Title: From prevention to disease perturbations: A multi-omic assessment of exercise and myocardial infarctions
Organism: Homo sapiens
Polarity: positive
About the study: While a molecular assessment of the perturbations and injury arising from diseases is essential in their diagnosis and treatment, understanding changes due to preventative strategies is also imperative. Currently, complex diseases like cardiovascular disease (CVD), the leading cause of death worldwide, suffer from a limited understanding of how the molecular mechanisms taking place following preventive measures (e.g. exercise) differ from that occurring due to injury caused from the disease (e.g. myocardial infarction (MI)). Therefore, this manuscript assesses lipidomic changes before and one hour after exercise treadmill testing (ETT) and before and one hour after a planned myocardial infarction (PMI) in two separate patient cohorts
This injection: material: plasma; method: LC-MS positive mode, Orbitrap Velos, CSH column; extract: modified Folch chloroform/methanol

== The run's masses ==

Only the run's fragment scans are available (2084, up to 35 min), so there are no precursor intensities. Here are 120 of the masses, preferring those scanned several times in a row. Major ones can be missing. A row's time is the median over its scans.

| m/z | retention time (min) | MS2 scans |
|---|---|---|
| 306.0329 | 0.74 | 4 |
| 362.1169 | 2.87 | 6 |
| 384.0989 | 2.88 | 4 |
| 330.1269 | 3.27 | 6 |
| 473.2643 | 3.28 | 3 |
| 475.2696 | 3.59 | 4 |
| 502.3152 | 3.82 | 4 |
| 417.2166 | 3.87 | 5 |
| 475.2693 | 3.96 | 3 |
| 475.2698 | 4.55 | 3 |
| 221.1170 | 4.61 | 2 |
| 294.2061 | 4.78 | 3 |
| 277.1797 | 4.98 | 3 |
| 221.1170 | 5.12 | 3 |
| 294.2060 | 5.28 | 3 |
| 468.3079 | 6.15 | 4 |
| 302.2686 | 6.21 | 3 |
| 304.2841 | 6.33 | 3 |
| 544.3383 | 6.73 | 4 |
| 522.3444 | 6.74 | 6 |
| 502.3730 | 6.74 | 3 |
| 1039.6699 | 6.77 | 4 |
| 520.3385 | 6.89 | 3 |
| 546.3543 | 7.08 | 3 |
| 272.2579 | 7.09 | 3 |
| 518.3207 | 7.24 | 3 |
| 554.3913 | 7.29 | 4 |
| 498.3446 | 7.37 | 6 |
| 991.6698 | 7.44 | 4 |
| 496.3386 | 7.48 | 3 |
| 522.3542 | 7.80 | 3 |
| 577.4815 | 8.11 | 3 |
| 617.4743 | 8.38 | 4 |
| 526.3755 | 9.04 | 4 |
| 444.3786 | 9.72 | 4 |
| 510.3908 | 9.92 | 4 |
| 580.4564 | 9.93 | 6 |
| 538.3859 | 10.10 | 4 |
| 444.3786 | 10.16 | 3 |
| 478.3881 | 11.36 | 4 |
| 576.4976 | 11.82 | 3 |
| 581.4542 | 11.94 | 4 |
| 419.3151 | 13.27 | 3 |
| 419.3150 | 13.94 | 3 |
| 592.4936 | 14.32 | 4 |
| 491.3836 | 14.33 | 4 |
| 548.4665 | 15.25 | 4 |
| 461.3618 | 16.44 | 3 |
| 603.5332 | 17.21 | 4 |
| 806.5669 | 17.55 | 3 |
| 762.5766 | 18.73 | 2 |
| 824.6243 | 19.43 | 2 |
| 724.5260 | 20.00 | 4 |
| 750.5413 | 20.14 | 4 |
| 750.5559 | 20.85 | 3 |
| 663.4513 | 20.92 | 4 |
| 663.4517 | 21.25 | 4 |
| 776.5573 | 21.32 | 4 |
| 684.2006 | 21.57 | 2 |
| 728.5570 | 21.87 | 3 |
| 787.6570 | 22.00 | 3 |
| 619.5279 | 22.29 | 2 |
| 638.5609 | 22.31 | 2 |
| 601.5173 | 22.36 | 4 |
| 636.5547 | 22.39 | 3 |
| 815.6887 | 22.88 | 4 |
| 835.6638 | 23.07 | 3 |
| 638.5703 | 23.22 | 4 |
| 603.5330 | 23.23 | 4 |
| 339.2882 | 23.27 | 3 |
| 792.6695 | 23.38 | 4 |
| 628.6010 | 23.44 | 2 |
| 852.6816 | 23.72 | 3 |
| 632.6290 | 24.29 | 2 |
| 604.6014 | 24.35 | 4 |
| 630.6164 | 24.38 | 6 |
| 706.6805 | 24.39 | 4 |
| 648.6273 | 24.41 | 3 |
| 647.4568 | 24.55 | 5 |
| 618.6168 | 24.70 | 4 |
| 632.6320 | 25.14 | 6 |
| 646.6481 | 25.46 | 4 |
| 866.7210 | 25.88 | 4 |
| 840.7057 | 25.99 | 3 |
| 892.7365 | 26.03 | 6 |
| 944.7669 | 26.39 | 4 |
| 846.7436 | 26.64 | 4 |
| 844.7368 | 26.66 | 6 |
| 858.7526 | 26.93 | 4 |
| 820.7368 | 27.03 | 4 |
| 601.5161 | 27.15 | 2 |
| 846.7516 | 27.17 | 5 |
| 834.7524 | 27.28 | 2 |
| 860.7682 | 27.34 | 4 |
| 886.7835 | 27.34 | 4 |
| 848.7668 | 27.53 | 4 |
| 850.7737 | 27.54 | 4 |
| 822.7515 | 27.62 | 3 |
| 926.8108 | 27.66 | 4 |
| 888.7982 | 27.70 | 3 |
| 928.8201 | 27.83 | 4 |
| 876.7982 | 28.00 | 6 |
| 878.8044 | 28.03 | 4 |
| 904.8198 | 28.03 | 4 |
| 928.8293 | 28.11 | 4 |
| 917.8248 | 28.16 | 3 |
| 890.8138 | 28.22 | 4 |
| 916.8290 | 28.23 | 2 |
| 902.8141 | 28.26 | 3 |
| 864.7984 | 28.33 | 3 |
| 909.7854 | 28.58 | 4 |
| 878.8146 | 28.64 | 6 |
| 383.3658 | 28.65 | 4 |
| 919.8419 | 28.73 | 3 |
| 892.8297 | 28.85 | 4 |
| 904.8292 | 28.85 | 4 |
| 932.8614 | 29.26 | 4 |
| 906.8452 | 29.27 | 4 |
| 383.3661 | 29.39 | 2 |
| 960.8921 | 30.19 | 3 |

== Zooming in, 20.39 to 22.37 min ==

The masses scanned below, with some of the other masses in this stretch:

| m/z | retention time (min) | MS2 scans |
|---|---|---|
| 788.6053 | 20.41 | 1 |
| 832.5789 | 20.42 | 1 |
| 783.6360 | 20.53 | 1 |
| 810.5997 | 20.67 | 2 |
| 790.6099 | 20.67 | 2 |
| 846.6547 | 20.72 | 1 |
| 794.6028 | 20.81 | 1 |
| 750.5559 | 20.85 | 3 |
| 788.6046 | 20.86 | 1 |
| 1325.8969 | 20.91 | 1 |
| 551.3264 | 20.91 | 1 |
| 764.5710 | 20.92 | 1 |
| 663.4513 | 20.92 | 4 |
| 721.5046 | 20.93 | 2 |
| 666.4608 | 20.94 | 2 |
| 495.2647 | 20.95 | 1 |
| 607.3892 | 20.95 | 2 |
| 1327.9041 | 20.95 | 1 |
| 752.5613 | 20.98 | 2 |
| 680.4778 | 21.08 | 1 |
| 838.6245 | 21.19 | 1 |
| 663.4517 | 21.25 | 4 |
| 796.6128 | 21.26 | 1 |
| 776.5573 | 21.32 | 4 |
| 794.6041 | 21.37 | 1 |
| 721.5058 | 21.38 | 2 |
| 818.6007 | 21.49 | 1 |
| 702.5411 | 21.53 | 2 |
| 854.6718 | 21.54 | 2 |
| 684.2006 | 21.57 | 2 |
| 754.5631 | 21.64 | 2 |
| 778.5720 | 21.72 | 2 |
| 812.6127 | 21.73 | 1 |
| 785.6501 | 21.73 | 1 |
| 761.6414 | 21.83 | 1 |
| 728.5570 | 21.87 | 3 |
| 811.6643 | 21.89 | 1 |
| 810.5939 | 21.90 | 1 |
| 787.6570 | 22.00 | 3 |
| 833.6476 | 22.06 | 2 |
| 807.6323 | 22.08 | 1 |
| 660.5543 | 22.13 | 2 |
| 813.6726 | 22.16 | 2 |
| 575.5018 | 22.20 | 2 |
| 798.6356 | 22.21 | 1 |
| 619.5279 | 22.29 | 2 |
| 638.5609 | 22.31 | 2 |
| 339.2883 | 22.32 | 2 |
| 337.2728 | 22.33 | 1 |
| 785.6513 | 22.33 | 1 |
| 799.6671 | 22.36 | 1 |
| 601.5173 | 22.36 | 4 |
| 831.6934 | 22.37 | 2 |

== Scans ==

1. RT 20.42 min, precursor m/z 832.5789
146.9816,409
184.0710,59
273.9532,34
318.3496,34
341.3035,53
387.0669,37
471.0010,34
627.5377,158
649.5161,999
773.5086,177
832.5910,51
Tentatively the lipid PC 38:4 (C46H84NO8P, [M+Na]+).
Peaks:
146.9816 = C2H5NaO4P+
341.3035 = C21H41O3+
627.5377 = C44H69NO+•
773.5086 = C43H75NaO8P+ loss of C3H9N
832.5910 = C46H84NNaO8P+ (precursor)

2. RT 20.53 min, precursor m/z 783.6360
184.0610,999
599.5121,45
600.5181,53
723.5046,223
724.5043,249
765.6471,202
The ion is C45H88N2O6P+. This scan alone may not settle the call.

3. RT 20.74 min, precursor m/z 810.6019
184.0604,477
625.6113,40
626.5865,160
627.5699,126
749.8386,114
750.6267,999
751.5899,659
Tentative composition C46H85NO8P+. This scan alone may not settle the call.
Peaks:
184.0604 = C8H10NO4+
626.5865 = C42H76NO2+
627.5699 = C42H75O3+
751.5899 = C44H82NO6P+•

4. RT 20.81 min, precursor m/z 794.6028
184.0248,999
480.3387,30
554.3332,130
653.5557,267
Tentative composition C46H85NO7P+. This scan alone may not settle the call.

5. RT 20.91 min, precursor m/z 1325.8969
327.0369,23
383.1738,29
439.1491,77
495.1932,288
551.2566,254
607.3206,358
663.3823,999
Tentative composition C84H127O8P2+. Another ion of the same compound would help confirm this. Much of the strong signal is not assigned to this ion.

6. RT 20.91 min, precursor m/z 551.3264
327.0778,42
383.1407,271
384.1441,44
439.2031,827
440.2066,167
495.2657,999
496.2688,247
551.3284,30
C34H48O4P+; most likely C34H47O4P as [M+H]+. No structure assigned.
Peaks:
327.0778 = C18H16O4P+
383.1407 = C22H24O4P+
439.2031 = C26H32O4P+
495.2657 = C30H40O4P+ loss of C4H8
551.3284 = C34H48O4P+ (precursor)
Candidates for C34H47O4P [M+H]+, with the chance of each:
bis(2,4-ditert-butylphenyl) phenyl phosphate, CC(C)(C)c1ccc(OP(=O)(Oc2ccccc2)Oc2ccc(C(C)(C)C)cc2C(C)(C)C)c(C(C)(C)C)c1, p=0.28
CC(C)(C)c1ccc(OP(=O)(Oc2ccc(C(C)(C)C)cc2)Oc2ccc(C(C)(C)C)cc2C(C)(C)C)cc1 (in silico), p=0.03
other, p=0.69

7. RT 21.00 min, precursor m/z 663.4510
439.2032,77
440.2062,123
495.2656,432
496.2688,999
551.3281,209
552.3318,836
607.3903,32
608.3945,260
Likely Tris(2,4-di-tert-butylphenyl)phosphate, CC(C)(C)c1ccc(OP(=O)(Oc2ccc(C(C)(C)C)cc2C(C)(C)C)Oc2ccc(C(C)(C)C)cc2C(C)(C)C)c(C(C)(C)C)c1 (C42H63O4P, [M+H]+).

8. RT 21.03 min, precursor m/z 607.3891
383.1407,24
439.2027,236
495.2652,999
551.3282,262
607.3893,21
C38H56O4P+; most likely C38H55O4P as [M+H]+. No structure assigned.
Peaks:
439.2027 = C26H32O4P+
495.2652 = C30H40O4P+
551.3282 = C34H48O4P+ loss of C4H8
607.3893 = C38H56O4P+ (precursor)
Candidates for C38H55O4P [M+H]+, with the chance of each:
CC(C)(C)c1ccc(OP(=O)(Oc2ccc(C(C)(C)C)cc2C(C)(C)C)Oc2ccc(C(C)(C)C)cc2C(C)(C)C)cc1 (in silico), p=0.16
(2-tert-butylphenyl) bis(2,4-ditert-butylphenyl) phosphate, CC(C)(C)c1ccc(OP(=O)(Oc2ccccc2C(C)(C)C)Oc2ccc(C(C)(C)C)cc2C(C)(C)C)c(C(C)(C)C)c1, p=0.04
other, p=0.80

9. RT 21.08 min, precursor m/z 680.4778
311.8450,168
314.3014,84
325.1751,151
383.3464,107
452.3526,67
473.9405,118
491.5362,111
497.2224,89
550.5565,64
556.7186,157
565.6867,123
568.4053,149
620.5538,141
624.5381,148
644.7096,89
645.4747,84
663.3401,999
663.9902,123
Tentative composition C42H67NO4P+. Another ion of the same compound would help confirm this. Much of the strong signal is not assigned to this ion.

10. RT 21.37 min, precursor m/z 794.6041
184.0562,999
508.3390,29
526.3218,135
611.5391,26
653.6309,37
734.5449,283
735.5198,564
Tentative composition C44H86NNaO7P+. Another ion of the same compound would help confirm this.

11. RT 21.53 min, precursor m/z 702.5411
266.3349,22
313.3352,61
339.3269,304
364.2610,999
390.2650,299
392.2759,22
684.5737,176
C39H77NO7P+; most likely C39H76NO7P as [M+H]+. No structure assigned. This scan alone may not settle the call.
Peaks:
339.3269 = C22H43O2+
364.2610 = C18H39NO4P+

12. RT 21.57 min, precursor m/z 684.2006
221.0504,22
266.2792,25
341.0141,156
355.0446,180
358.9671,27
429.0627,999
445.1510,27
Likely siloxane background ion. This scan alone may not settle the call.

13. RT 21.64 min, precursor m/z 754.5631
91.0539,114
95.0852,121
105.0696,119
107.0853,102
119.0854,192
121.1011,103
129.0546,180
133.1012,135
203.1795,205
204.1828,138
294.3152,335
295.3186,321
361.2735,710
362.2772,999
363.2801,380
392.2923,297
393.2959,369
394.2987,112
Small ions: 133.1012 C10H13+, 129.0546 C6H9O3+, 121.1011 C9H13+, 119.0854 C9H11+, 107.0853 C8H11+, 105.0696 C8H9+, 95.0852 C7H11+, 91.0539 C7H7+. Formula: undetermined. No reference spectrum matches.

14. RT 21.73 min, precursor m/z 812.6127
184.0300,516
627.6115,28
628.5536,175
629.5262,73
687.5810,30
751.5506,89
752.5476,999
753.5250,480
Tentative composition C46H87NO8P+. This scan alone may not settle the call.

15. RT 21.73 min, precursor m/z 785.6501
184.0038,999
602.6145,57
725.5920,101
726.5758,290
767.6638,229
Tentatively the lipid SM 40:2;O2 (C45H89N2O6P, [M+H]+).
Peaks:
184.0038 = C6H5N2O3P+•
725.5920 = C42H82N2O5P+ loss of C3H8O
726.5758 = C42H81NO6P+ loss of C3H9N

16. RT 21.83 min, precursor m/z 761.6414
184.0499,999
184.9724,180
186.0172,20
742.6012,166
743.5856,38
Tentatively the lipid SM 38:1;O2 (C43H87N2O6P, [M+H]+). The selected precursor is its M+2 isotope peak.

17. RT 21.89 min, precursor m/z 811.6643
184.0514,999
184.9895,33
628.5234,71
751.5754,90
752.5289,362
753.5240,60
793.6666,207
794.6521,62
C47H92N2O6P+; most likely C47H91N2O6P as [M+H]+. No structure assigned. This scan alone may not settle the call.

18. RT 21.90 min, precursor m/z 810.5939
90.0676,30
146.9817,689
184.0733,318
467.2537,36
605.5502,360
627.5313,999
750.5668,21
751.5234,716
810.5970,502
Tentative composition C44H86NNaO8P+. This scan alone may not settle the call.
Peaks:
146.9817 = C2H5NaO4P+
605.5502 = C39H73O4+
751.5234 = C41H77NaO8P+ loss of C3H9N
810.5970 = C44H86NNaO8P+ (precursor)

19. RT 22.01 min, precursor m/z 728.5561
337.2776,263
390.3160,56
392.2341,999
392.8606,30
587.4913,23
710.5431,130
Tentative composition C41H79NO7P+.
Peaks:
390.3160 = C28H40N+
392.2341 = C22H35NO3P+

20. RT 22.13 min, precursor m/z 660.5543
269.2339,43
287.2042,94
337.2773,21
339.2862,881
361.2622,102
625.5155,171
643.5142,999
The ion is C41H74NO5+.

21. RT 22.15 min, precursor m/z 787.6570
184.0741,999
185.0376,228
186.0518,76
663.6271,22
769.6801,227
Tentative composition C45H90N2O6P+. The selected precursor is its M+2 isotope peak.

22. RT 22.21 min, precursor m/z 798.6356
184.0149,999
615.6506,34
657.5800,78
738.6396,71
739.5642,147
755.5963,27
C46H89NO7P+; most likely C46H88NO7P as [M+H]+. No structure assigned. Class: Glycerophospholipids. This scan alone may not settle the call.
Peaks:
184.0149 = C7H7NO3P+
657.5800 = C43H77O4+
739.5642 = C43H80O7P+ loss of C3H9N

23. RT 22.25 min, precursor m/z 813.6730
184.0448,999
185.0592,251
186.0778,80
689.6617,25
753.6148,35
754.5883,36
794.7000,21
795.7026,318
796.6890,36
Tentative composition C47H92N2O6P+. The selected precursor is its M+2 isotope peak.

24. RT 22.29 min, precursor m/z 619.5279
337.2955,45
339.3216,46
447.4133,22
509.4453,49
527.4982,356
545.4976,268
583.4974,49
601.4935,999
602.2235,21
The ion is C39H71O5+. This scan alone may not settle the call. Much of the strong signal is not assigned to this ion.

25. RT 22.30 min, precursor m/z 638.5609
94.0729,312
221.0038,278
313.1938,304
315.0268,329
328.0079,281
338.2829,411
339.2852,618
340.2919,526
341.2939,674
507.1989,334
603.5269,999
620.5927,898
Tentative composition C39H74NO5+. The selected precursor is its M+2 isotope peak.

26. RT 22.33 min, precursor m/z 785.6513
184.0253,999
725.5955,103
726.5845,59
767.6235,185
Tentative composition C45H90N2O6P+. This scan alone may not settle the call.

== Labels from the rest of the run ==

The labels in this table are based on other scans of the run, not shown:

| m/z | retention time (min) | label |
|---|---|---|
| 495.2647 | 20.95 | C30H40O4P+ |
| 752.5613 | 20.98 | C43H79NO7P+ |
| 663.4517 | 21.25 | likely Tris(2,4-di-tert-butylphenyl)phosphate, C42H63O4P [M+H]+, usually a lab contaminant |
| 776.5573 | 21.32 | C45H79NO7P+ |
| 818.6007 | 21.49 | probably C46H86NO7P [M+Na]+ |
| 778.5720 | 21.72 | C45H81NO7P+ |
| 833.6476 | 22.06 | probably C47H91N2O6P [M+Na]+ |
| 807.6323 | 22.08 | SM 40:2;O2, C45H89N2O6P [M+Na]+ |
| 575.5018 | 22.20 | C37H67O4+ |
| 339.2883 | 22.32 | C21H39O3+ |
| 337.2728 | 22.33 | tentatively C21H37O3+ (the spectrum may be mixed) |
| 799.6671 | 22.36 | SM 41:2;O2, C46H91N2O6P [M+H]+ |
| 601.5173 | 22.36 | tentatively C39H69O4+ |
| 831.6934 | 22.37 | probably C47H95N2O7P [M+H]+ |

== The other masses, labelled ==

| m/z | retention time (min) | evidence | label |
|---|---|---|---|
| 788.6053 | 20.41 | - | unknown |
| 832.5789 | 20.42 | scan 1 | tentatively PC 38:4, C46H84NO8P [M+Na]+ |
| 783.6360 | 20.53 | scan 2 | probably C45H88N2O6P+ |
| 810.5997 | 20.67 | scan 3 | tentatively C46H85NO8P+ |
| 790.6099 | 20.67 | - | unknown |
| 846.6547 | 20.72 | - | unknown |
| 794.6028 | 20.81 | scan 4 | tentatively C46H85NO7P+ |
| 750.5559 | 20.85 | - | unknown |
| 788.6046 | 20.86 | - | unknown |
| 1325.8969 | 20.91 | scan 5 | tentatively C84H127O8P2+ (the spectrum may be mixed) |
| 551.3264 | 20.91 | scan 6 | probably C34H47O4P [M+H]+ |
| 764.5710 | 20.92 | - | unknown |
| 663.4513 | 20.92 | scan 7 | likely Tris(2,4-di-tert-butylphenyl)phosphate, C42H63O4P [M+H]+, usually a lab contaminant |
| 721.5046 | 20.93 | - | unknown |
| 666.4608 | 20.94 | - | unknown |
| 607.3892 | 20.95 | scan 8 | probably C38H55O4P [M+H]+ |
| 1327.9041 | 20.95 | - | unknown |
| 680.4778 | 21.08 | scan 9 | tentatively C42H67NO4P+ (the spectrum may be mixed) |
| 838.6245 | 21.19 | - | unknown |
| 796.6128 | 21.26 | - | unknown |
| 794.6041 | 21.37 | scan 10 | tentatively C44H86NNaO7P+ |
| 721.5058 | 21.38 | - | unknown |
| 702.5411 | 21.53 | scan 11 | probably C39H76NO7P [M+H]+ |
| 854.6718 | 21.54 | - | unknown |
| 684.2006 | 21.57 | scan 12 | probably a siloxane background ion |
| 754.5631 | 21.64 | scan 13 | unknown |
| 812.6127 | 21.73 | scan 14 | tentatively C46H87NO8P+ |
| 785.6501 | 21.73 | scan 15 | tentatively SM 40:2;O2, C45H89N2O6P [M+H]+ |
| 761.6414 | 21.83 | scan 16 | perhaps an isotope peak of C43H88N2O6P+ |
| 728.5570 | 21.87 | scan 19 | tentatively C41H79NO7P+ |
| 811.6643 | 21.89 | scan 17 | probably C47H91N2O6P [M+H]+ |
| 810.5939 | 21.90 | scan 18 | tentatively C44H86NNaO8P+ |
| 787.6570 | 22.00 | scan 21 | perhaps an isotope peak of C45H90N2O6P+ |
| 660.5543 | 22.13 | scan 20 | probably C41H74NO5+ |
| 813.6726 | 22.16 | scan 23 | perhaps an isotope peak of C47H92N2O6P+ |
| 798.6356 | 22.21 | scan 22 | probably C46H88NO7P [M+H]+ |
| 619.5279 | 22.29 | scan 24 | probably C39H71O5+ (the spectrum may be mixed) |
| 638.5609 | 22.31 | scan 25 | perhaps an isotope peak of C39H74NO5+ |
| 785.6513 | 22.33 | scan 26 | tentatively C45H90N2O6P+ |